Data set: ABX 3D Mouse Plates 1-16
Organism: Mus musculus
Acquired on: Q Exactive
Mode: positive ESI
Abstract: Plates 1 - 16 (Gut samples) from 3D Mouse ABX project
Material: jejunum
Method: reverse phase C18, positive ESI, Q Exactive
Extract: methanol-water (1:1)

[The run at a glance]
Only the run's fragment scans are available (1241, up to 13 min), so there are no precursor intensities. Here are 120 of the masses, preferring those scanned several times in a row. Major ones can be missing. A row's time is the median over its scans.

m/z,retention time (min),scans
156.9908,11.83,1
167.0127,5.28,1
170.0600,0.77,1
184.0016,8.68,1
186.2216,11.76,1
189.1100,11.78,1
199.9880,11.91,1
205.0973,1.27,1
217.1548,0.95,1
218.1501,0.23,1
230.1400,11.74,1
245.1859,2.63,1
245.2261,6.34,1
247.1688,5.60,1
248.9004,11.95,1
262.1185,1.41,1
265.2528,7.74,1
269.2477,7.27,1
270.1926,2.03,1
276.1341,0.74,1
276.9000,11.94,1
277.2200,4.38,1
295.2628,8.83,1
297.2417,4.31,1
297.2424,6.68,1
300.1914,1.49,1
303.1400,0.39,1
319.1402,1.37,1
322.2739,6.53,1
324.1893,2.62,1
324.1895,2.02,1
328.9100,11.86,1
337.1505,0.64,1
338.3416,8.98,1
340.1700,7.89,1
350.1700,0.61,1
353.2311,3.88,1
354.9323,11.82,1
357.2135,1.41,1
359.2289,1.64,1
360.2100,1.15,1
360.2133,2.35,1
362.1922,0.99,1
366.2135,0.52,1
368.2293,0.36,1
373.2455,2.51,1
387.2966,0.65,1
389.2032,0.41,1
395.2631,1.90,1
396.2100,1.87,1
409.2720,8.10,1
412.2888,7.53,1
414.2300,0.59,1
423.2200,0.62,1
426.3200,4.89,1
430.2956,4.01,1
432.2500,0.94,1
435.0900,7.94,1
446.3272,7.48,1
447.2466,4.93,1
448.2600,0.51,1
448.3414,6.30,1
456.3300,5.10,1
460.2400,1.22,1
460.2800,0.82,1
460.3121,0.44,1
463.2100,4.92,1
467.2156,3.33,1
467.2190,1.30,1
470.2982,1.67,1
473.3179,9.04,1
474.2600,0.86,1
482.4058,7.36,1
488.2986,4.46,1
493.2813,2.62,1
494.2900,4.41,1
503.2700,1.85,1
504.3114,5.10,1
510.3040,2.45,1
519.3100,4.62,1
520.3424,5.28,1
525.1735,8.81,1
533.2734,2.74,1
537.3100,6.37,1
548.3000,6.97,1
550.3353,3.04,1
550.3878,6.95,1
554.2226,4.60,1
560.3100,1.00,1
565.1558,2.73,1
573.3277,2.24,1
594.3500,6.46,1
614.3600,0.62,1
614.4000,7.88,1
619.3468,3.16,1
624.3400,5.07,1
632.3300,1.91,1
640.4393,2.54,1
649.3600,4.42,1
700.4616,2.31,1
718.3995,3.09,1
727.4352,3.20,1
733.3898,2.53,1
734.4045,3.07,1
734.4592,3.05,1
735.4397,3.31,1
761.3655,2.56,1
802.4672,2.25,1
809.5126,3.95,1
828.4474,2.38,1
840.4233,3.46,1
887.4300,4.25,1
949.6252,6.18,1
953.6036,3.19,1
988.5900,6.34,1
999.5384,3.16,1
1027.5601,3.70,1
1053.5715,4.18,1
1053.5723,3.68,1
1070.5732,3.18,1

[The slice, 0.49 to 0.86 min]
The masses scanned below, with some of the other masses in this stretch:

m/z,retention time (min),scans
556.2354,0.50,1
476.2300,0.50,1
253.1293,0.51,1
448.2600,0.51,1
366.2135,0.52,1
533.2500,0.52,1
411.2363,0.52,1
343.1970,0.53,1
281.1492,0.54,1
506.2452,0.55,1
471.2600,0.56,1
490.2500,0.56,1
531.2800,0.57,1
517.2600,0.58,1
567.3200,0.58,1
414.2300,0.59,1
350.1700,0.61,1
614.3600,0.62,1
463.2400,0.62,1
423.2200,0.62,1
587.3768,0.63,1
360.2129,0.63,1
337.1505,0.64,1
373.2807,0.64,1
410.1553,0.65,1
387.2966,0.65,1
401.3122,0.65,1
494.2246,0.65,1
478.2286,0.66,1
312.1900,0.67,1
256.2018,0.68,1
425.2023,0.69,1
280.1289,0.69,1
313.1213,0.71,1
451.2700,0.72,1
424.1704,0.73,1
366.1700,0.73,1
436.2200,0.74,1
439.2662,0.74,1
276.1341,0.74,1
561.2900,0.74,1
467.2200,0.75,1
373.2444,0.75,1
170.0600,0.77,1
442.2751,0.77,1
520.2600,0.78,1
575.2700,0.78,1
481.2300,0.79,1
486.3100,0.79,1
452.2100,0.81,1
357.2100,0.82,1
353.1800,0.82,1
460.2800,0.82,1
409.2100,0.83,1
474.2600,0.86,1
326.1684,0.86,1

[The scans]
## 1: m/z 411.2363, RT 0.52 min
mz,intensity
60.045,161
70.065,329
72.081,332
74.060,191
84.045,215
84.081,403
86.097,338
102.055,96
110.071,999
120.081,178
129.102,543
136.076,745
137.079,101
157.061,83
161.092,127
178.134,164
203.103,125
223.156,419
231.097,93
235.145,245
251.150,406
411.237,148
Ion formula probably C18H31N6O5+. This scan alone may not settle the call.
Peak assignments:
- 411.237 = C18H31N6O5+ precursor
- 251.150 = C12H19N4O2+
- 235.145 = C13H19N2O2+
- 231.097 = C9H15N2O5+
- 223.156 = C11H19N4O+
- 203.103 = C8H15N2O4+
- 178.134 = C10H16N3+
- 161.092 = C6H13N2O3+
- 157.061 = C6H9N2O3+
- 136.076 = C8H10NO+
- 120.081 = C8H10N+
- 110.071 = C5H8N3+
- 102.055 = C4H8NO2+
- 86.097 = C5H12N+
- 84.081 = C5H10N+
- 84.045 = C4H6NO+
- 74.060 = C3H8NO+
- 72.081 = C4H10N+
- 70.065 = C4H8N+
- 60.045 = C2H6NO+

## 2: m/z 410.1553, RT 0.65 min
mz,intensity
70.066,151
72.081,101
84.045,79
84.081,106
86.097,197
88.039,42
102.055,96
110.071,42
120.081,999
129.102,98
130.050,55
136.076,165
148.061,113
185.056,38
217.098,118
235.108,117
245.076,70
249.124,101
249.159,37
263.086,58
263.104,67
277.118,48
Tentatively Phe-Asp-Glu, NC(Cc1ccccc1)C(=O)NC(CC(=O)O)C(=O)NC(CCC(=O)O)C(=O)O or a related isomer (C18H23N3O8, [M+H]+). Class: Polypeptides.
Ranked candidates for C18H23N3O8 [M+H]+:
- Phe-Asp-Glu, NC(Cc1ccccc1)C(=O)NC(CC(=O)O)C(=O)NC(CCC(=O)O)C(=O)O 0.15
- other 0.85
Peak assignments:
- 277.118 = C14H17N2O4+
- 249.124 = C13H17N2O3+
- 245.076 = C9H13N2O6+
- 235.108 = C12H15N2O3+
- 217.098 = C12H13N2O2+
- 148.061 = C5H10NO4+
- 136.076 = C8H10NO+
- 130.050 = C5H8NO3+
- 120.081 = C8H10N+
- 110.071 = C5H8N3+
- 102.055 = C4H8NO2+
- 88.039 = C3H6NO2+
- 86.097 = C5H12N+
- 84.081 = C5H10N+
- 84.045 = C4H6NO+
- 72.081 = C4H10N+
- 70.066 = C4H8N+

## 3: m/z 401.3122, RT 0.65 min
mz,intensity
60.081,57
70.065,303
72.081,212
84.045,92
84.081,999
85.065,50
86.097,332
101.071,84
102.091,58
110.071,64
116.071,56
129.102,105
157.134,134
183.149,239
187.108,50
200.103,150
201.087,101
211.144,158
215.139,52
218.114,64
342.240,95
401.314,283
Ion formula probably C20H41N4O4+.
Peak assignments:
- 401.314 = C20H41N4O4+ precursor
- 342.240 = C17H32N3O4+ (C3H9N lost)
- 218.114 = C8H16N3O4+
- 215.139 = C10H19N2O3+
- 211.144 = C11H19N2O2+
- 201.087 = C8H13N2O4+
- 200.103 = C8H14N3O3+
- 187.108 = C8H15N2O3+
- 183.149 = C10H19N2O+
- 157.134 = C8H17N2O+
- 116.071 = C5H10NO2+
- 110.071 = C5H8N3+
- 102.091 = C5H12NO+
- 101.071 = C4H9N2O+
- 86.097 = C5H12N+
- 85.065 = C5H9O+
- 84.081 = C5H10N+
- 84.045 = C4H6NO+
- 72.081 = C4H10N+
- 70.065 = C4H8N+
- 60.081 = C3H10N+

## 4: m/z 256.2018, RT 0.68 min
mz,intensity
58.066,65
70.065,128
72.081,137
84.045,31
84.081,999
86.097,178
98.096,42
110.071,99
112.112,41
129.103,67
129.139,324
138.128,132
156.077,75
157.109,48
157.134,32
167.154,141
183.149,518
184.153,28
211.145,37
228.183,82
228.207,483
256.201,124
Ion formula probably C13H26N3O2+.
Peak assignments:
- 256.201 = C13H26N3O2+ precursor
- 228.207 = C12H26N3O+ (CO lost)
- 183.149 = C10H19N2O+ (C3H7NO lost)
- 167.154 = C10H19N2+ (C3H7NO2 lost)
- 156.077 = C6H10N3O2+
- 138.128 = C9H16N+
- 129.139 = C7H17N2+
- 112.112 = C7H14N+
- 110.071 = C5H8N3+
- 98.096 = C6H12N+
- 86.097 = C5H12N+
- 84.081 = C5H10N+
- 72.081 = C4H10N+
- 70.065 = C4H8N+
- 58.066 = C3H8N+

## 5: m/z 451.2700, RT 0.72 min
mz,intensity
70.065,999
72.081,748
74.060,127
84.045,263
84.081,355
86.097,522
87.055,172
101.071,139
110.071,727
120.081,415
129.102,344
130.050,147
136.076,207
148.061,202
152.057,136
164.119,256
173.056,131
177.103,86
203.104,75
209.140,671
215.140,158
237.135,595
By mass alone: 173.056 C6H9N2O4+, 130.050 C5H8NO3+, 120.081 C8H10N+, 110.071 C5H8N3+, 101.071 C4H9N2O+, 87.055 C3H7N2O+, 86.097 C5H12N+, 84.081 C5H10N+, 84.045 C4H6NO+, 74.060 C3H8NO+, 72.081 C4H10N+, 70.065 C4H8N+. Commonly read as 120.081 (phenylalanine immonium), 110.071 (histidine immonium), 86.097 (leucine or isoleucine immonium), though other structures fit. Formula candidates: C26H35N4O3+ 0.39. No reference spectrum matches.

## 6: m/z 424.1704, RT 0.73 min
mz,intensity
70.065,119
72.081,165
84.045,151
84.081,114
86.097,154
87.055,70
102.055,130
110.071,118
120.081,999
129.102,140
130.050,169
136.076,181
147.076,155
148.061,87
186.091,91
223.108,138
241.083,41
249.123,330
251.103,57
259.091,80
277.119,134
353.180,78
Tentatively Phe-Glu-Glu, NC(Cc1ccccc1)C(=O)NC(CCC(=O)O)C(=O)NC(CCC(=O)O)C(=O)O or a related isomer (C19H25N3O8, [M+H]+).
Ranked candidates for C19H25N3O8 [M+H]+:
- Phe-Glu-Glu, NC(Cc1ccccc1)C(=O)NC(CCC(=O)O)C(=O)NC(CCC(=O)O)C(=O)O 0.39
- Glu-Phe-Glu, NC(CCC(=O)O)C(=O)NC(Cc1ccccc1)C(=O)NC(CCC(=O)O)C(=O)O 0.09
- other 0.52
Peak assignments:
- 277.119 = C14H17N2O4+
- 259.091 = C10H15N2O6+
- 251.103 = C12H15N2O4+
- 249.123 = C13H17N2O3+
- 241.083 = C10H13N2O5+
- 223.108 = C11H15N2O3+
- 186.091 = C12H12NO+
- 148.061 = C5H10NO4+
- 147.076 = C5H11N2O3+
- 136.076 = C8H10NO+
- 130.050 = C5H8NO3+
- 120.081 = C8H10N+
- 110.071 = C5H8N3+
- 102.055 = C4H8NO2+
- 87.055 = C3H7N2O+
- 86.097 = C5H12N+
- 84.081 = C5H10N+
- 84.045 = C4H6NO+
- 72.081 = C4H10N+
- 70.065 = C4H8N+

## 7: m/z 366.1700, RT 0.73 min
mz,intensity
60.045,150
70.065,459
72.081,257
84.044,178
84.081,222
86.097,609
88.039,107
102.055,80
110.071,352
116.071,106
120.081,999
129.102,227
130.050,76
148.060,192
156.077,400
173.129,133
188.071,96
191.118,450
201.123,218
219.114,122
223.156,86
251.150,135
Formula candidates: C14H28N3O6S+ 0.51. Top candidate: [M+H]+ of C14H27N3O6S. Under C14H28N3O6S+: peaks explained: 251.150 C11H23O6+, 201.123 C9H17N2O3+, 191.118 C11H15N2O+, 188.071 C11H10NO2+, 173.129 C8H17N2O2+, 156.077 C6H10N3O2+, 148.060 C5H10NO4+, 130.050 C5H8NO3+, 120.081 C8H10N+, 116.071 C5H10NO2+, 110.071 C5H8N3+, 102.055 C4H8NO2+, 88.039 C3H6NO2+, 86.097 C5H12N+, 84.081 C5H10N+, 84.044 C4H6NO+, 72.081 C4H10N+, 70.065 C4H8N+, 60.045 C2H6NO+. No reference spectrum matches.

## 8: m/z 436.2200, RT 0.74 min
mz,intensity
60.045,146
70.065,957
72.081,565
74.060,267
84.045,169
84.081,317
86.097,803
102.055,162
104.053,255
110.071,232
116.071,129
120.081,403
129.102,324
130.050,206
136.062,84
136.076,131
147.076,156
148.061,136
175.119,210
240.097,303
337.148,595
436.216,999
By mass alone: 147.076 C5H11N2O3+, 136.076 C8H10NO+, 130.050 C5H8NO3+, 120.081 C8H10N+, 116.071 C5H10NO2+, 110.071 C5H8N3+, 102.055 C4H8NO2+, 86.097 C5H12N+, 84.081 C5H10N+, 84.045 C4H6NO+, 74.060 C3H8NO+, 72.081 C4H10N+, 70.065 C4H8N+, 60.045 C2H6NO+. Commonly read as 120.081 (phenylalanine immonium), 110.071 (histidine immonium), 86.097 (leucine or isoleucine immonium), though other structures fit. No confident formula. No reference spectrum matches.

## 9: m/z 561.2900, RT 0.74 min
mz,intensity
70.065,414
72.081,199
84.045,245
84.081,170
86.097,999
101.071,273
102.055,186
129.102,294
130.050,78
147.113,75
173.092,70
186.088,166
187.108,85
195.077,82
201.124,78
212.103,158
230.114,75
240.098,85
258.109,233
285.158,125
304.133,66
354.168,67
C23H41N6O10+; most likely C23H40N6O10 as [M+H]+. No structure assigned. This scan alone may not settle the call.
Peak assignments:
- 304.133 = C20H18NO2+
- 258.109 = C10H16N3O5+
- 240.098 = C10H14N3O4+
- 230.114 = C9H16N3O4+
- 212.103 = C9H14N3O3+
- 201.124 = C9H17N2O3+
- 195.077 = C9H11N2O3+
- 187.108 = C8H15N2O3+
- 186.088 = C7H12N3O3+
- 173.092 = C7H13N2O3+
- 147.113 = C6H15N2O2+
- 130.050 = C5H8NO3+
- 102.055 = C4H8NO2+
- 101.071 = C4H9N2O+
- 86.097 = C5H12N+
- 84.081 = C5H10N+
- 84.045 = C4H6NO+
- 72.081 = C4H10N+
- 70.065 = C4H8N+

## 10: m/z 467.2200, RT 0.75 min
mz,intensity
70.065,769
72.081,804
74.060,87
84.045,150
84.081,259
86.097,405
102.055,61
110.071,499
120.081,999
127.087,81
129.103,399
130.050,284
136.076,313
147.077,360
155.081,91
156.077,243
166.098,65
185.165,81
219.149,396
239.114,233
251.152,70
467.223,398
By mass alone: 156.077 C6H10N3O2+, 147.077 C5H11N2O3+, 136.076 C8H10NO+, 130.050 C5H8NO3+, 120.081 C8H10N+, 110.071 C5H8N3+, 102.055 C4H8NO2+, 86.097 C5H12N+, 84.081 C5H10N+, 84.045 C4H6NO+, 74.060 C3H8NO+, 72.081 C4H10N+, 70.065 C4H8N+. Commonly read as 136.076 (tyrosine immonium), 120.081 (phenylalanine immonium), 110.071 (histidine immonium), though other structures fit. No confident formula. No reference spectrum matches.

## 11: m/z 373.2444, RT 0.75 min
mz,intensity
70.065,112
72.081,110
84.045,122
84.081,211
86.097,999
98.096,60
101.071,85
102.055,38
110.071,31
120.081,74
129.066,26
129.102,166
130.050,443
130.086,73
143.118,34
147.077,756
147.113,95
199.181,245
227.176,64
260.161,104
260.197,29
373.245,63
Tentatively Ile-Ile-Gln, CCC(C)C(N)C(=O)NC(C(=O)NC(CCC(N)=O)C(=O)O)C(C)CC or a related isomer (C17H32N4O5, [M+H]+).
Ranked candidates for C17H32N4O5 [M+H]+:
- Ile-Ile-Gln, CCC(C)C(N)C(=O)NC(C(=O)NC(CCC(N)=O)C(=O)O)C(C)CC 0.12
- Ile-Leu-Gln, CCC(C)C(N)C(=O)NC(CC(C)C)C(=O)NC(CCC(N)=O)C(=O)O 0.04
- Leu-Leu-Gln, CC(C)CC(N)C(=O)NC(CC(C)C)C(=O)NC(CCC(N)=O)C(=O)O 0.03
- other 0.81
Peak assignments:
- 373.245 = C17H33N4O5+ precursor
- 260.161 = C11H22N3O4+
- 227.176 = C12H23N2O2+
- 199.181 = C11H23N2O+
- 147.113 = C6H15N2O2+
- 147.077 = C5H11N2O3+
- 130.086 = C6H12NO2+
- 130.050 = C5H8NO3+
- 120.081 = C8H10N+
- 101.071 = C4H9N2O+
- 98.096 = C6H12N+
- 86.097 = C5H12N+
- 84.081 = C5H10N+
- 84.045 = C4H6NO+
- 72.081 = C4H10N+
- 70.065 = C4H8N+

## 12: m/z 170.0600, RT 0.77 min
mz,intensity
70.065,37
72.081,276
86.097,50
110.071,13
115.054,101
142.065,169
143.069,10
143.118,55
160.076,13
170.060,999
Ion formula C11H8NO+; adduct and structure open.

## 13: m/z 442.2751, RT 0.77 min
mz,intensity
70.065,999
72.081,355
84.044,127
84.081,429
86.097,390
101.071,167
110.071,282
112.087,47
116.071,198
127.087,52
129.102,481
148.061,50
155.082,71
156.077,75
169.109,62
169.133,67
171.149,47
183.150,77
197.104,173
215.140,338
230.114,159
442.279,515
C19H36N7O5+; most likely C19H35N7O5 as [M+H]+. No structure assigned. This scan alone may not settle the call.
Peak assignments:
- 442.279 = C19H36N7O5+ precursor
- 215.140 = C10H19N2O3+
- 197.104 = C8H13N4O2+
- 183.150 = C10H19N2O+
- 171.149 = C9H19N2O+
- 169.133 = C9H17N2O+
- 169.109 = C7H13N4O+
- 156.077 = C6H10N3O2+
- 155.082 = C7H11N2O2+
- 127.087 = C6H11N2O+
- 116.071 = C5H10NO2+
- 112.087 = C5H10N3+
- 110.071 = C5H8N3+
- 101.071 = C4H9N2O+
- 86.097 = C5H12N+
- 84.081 = C5H10N+
- 84.044 = C4H6NO+
- 72.081 = C4H10N+
- 70.065 = C4H8N+

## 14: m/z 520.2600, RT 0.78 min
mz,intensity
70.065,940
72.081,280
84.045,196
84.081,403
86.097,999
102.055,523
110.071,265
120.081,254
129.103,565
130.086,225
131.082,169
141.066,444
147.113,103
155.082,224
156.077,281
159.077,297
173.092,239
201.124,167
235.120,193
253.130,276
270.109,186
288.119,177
C21H38N5O10+; most likely C21H37N5O10 as [M+H]+. No structure assigned.
Ranked candidates for C21H37N5O10 [M+H]+:
- CC(C)CC(NC(=O)C(CCC(=O)O)NC(=O)C(NC(=O)CN)C(C)O)C(=O)NC(C(=O)O)C(C)O (in silico) 0.14
- other 0.86
Peak assignments:
- 288.119 = C11H18N3O6+
- 270.109 = C11H16N3O5+
- 253.130 = C11H17N4O3+
- 235.120 = C11H15N4O2+
- 201.124 = C9H17N2O3+
- 173.092 = C7H13N2O3+
- 159.077 = C6H11N2O3+
- 156.077 = C6H10N3O2+
- 155.082 = C7H11N2O2+
- 147.113 = C6H15N2O2+
- 141.066 = C6H9N2O2+
- 131.082 = C5H11N2O2+
- 130.086 = C6H12NO2+
- 120.081 = C8H10N+
- 110.071 = C5H8N3+
- 102.055 = C4H8NO2+
- 86.097 = C5H12N+
- 84.081 = C5H10N+
- 84.045 = C4H6NO+
- 72.081 = C4H10N+
- 70.065 = C4H8N+

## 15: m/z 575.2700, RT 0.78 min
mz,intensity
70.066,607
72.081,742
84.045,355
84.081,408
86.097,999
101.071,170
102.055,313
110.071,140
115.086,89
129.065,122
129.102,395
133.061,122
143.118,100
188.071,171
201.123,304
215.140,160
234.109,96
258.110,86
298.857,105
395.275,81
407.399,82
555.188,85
Ion formula probably C23H39N6O11+. This scan alone may not settle the call.
Peak assignments:
- 258.110 = C10H16N3O5+
- 234.109 = C8H16N3O5+
- 215.140 = C10H19N2O3+
- 201.123 = C9H17N2O3+
- 188.071 = C11H10NO2+
- 143.118 = C7H15N2O+
- 133.061 = C4H9N2O3+
- 129.065 = C5H9N2O2+
- 115.086 = C5H11N2O+
- 110.071 = C5H8N3+
- 102.055 = C4H8NO2+
- 101.071 = C4H9N2O+
- 86.097 = C5H12N+
- 84.081 = C5H10N+
- 84.045 = C4H6NO+
- 72.081 = C4H10N+
- 70.066 = C4H8N+

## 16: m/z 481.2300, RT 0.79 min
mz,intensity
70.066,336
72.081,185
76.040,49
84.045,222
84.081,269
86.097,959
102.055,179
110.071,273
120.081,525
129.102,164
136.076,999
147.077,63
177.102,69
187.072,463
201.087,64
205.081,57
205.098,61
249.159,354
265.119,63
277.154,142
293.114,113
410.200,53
C22H33N4O8+; most likely C22H32N4O8 as [M+H]+. No structure assigned. Class: Polypeptides.
Peak assignments:
- 293.114 = C14H17N2O5+
- 277.154 = C15H21N2O3+
- 265.119 = C13H17N2O4+
- 249.159 = C14H21N2O2+
- 205.098 = C11H13N2O2+
- 205.081 = C7H13N2O5+
- 201.087 = C8H13N2O4+
- 187.072 = C7H11N2O4+
- 177.102 = C10H13N2O+
- 147.077 = C5H11N2O3+
- 136.076 = C8H10NO+
- 120.081 = C8H10N+
- 110.071 = C5H8N3+
- 102.055 = C4H8NO2+
- 86.097 = C5H12N+
- 84.081 = C5H10N+
- 84.045 = C4H6NO+
- 76.040 = C2H6NO2+
- 72.081 = C4H10N+
- 70.066 = C4H8N+

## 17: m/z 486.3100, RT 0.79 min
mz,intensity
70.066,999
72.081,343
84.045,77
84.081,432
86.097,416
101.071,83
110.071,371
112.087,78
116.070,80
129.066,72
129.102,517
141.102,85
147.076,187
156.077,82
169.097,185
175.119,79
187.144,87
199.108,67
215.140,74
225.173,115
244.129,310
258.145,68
By mass alone: 156.077 C6H10N3O2+, 147.076 C5H11N2O3+, 129.066 C5H9N2O2+, 116.070 C5H10NO2+, 110.071 C5H8N3+, 101.071 C4H9N2O+, 86.097 C5H12N+, 84.081 C5H10N+, 84.045 C4H6NO+, 72.081 C4H10N+, 70.066 C4H8N+. Commonly read as 110.071 (histidine immonium), 86.097 (leucine or isoleucine immonium), 84.081 (lysine or pipecolate immonium), though other structures fit. No confident formula. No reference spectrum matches.

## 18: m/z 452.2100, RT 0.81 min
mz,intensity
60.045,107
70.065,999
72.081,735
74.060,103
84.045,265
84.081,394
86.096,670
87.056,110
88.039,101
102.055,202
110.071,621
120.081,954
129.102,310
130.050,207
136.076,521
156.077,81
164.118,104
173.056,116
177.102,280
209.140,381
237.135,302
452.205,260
By mass alone: 173.056 C6H9N2O4+, 164.118 C9H14N3+, 156.077 C6H10N3O2+, 130.050 C5H8NO3+, 120.081 C8H10N+, 110.071 C5H8N3+, 102.055 C4H8NO2+, 88.039 C3H6NO2+, 87.056 C3H7N2O+, 86.096 C5H12N+, 84.081 C5H10N+, 84.045 C4H6NO+, 74.060 C3H8NO+, 72.081 C4H10N+, 70.065 C4H8N+, 60.045 C2H6NO+. Commonly read as 120.081 (phenylalanine immonium), 110.071 (histidine immonium), 86.096 (leucine or isoleucine immonium), though other structures fit. No confident formula. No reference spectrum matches.

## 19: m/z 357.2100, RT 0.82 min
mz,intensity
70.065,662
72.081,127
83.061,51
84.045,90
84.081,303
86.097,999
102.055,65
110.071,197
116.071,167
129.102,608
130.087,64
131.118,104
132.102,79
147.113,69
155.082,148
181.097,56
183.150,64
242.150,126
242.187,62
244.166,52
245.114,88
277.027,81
By mass alone: 155.082 C7H11N2O2+, 147.113 C6H15N2O2+, 131.118 C6H15N2O+, 130.087 C6H12NO2+, 116.071 C5H10NO2+, 110.071 C5H8N3+, 102.055 C4H8NO2+, 86.097 C5H12N+, 84.081 C5H10N+, 84.045 C4H6NO+, 83.061 C4H7N2+, 72.081 C4H10N+, 70.065 C4H8N+. Commonly read as 110.071 (histidine immonium), 86.097 (leucine or isoleucine immonium), 84.081 (lysine or pipecolate immonium), though other structures fit. No confident formula. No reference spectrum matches.

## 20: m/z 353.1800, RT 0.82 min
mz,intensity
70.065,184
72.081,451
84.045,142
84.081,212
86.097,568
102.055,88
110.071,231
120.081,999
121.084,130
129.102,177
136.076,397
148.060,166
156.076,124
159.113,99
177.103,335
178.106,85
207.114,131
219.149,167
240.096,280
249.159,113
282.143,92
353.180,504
C14H26N4NaO5+; most likely C14H26N4O5 as [M+Na]+. No structure assigned. This ion alone may not settle the call.
Peak assignments:
- 353.180 = C14H26N4NaO5+ precursor
- 282.143 = C11H21N3NaO4+ (C3H5NO lost)
- 240.096 = C8H15N3NaO4+
- 219.149 = C13H19N2O+
- 207.114 = C11H15N2O2+
- 177.103 = C10H13N2O+
- 159.113 = C7H15N2O2+
- 156.076 = C6H10N3O2+
- 148.060 = C5H10NO4+
- 136.076 = C8H10NO+
- 120.081 = C8H10N+
- 110.071 = C5H8N3+
- 102.055 = C4H8NO2+
- 86.097 = C5H12N+
- 84.081 = C5H10N+
- 84.045 = C4H6NO+
- 72.081 = C4H10N+
- 70.065 = C4H8N+

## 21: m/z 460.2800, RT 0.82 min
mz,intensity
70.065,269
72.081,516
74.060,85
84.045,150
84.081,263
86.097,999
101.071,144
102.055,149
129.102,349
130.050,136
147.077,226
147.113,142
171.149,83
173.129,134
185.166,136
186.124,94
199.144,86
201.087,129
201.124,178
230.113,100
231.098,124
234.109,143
By mass alone: 147.113 C6H15N2O2+, 147.077 C5H11N2O3+, 130.050 C5H8NO3+, 102.055 C4H8NO2+, 101.071 C4H9N2O+, 86.097 C5H12N+, 84.081 C5H10N+, 84.045 C4H6NO+, 74.060 C3H8NO+, 72.081 C4H10N+, 70.065 C4H8N+. Commonly read as 86.097 (leucine or isoleucine immonium), 84.081 (lysine or pipecolate immonium), 70.065 (proline immonium), though other structures fit. Formula candidates: C25H38N3O5+ 0.32. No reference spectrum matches.

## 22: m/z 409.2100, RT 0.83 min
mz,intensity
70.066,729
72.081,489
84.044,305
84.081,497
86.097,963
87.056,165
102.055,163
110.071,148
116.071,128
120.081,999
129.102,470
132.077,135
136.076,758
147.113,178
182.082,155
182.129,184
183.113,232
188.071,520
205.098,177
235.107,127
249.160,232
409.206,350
By mass alone: 147.113 C6H15N2O2+, 136.076 C8H10NO+, 120.081 C8H10N+, 116.071 C5H10NO2+, 110.071 C5H8N3+, 102.055 C4H8NO2+, 87.056 C3H7N2O+, 86.097 C5H12N+, 84.081 C5H10N+, 84.044 C4H6NO+, 72.081 C4H10N+, 70.066 C4H8N+. Commonly read as 136.076 (tyrosine immonium), 120.081 (phenylalanine immonium), 86.097 (leucine or isoleucine immonium), though other structures fit. No confident formula. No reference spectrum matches.

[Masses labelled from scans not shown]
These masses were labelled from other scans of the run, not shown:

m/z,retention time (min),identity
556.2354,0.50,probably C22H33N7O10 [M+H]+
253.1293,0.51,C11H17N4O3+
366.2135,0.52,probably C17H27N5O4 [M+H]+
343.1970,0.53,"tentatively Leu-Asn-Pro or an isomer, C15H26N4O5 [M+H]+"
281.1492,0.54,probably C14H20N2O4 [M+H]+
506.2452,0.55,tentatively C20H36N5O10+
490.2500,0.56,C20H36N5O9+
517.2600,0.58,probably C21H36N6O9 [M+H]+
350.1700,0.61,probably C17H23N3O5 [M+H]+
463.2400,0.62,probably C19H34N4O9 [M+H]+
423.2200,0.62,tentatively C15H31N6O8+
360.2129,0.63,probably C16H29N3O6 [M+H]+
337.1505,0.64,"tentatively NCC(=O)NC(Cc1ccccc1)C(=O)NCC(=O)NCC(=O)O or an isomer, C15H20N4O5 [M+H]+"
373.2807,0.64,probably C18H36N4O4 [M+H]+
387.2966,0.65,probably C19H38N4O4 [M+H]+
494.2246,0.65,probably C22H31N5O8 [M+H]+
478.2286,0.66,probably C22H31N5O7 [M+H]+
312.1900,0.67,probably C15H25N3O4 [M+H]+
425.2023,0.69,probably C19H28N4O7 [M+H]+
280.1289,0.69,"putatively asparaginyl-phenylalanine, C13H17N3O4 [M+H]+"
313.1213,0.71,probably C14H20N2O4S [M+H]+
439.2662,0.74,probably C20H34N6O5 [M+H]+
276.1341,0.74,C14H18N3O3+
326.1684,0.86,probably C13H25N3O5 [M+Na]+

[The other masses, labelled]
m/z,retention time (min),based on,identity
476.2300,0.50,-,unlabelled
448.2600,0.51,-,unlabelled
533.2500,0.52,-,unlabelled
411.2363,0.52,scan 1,tentatively C18H31N6O5+
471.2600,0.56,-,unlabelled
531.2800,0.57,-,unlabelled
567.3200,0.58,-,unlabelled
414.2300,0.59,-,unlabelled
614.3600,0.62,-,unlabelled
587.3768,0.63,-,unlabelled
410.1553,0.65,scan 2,"tentatively Phe-Asp-Glu or an isomer, C18H23N3O8 [M+H]+"
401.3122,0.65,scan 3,tentatively C20H41N4O4+
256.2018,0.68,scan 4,tentatively C13H26N3O2+
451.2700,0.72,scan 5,unlabelled
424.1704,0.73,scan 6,"tentatively Phe-Glu-Glu or an isomer, C19H25N3O8 [M+H]+"
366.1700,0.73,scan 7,unlabelled
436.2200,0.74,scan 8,unlabelled
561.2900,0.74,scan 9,probably C23H40N6O10 [M+H]+
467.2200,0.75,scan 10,unlabelled
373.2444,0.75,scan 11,"tentatively Ile-Ile-Gln or an isomer, C17H32N4O5 [M+H]+"
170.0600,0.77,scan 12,probably C11H8NO+
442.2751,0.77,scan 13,probably C19H35N7O5 [M+H]+
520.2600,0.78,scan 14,probably C21H37N5O10 [M+H]+
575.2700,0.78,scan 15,tentatively C23H39N6O11+
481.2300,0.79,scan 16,probably C22H32N4O8 [M+H]+
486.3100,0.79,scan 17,unlabelled
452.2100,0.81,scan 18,unlabelled
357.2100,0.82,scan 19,unlabelled
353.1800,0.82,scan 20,probably C14H26N4O5 [M+Na]+
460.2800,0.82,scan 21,unlabelled
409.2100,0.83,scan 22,unlabelled
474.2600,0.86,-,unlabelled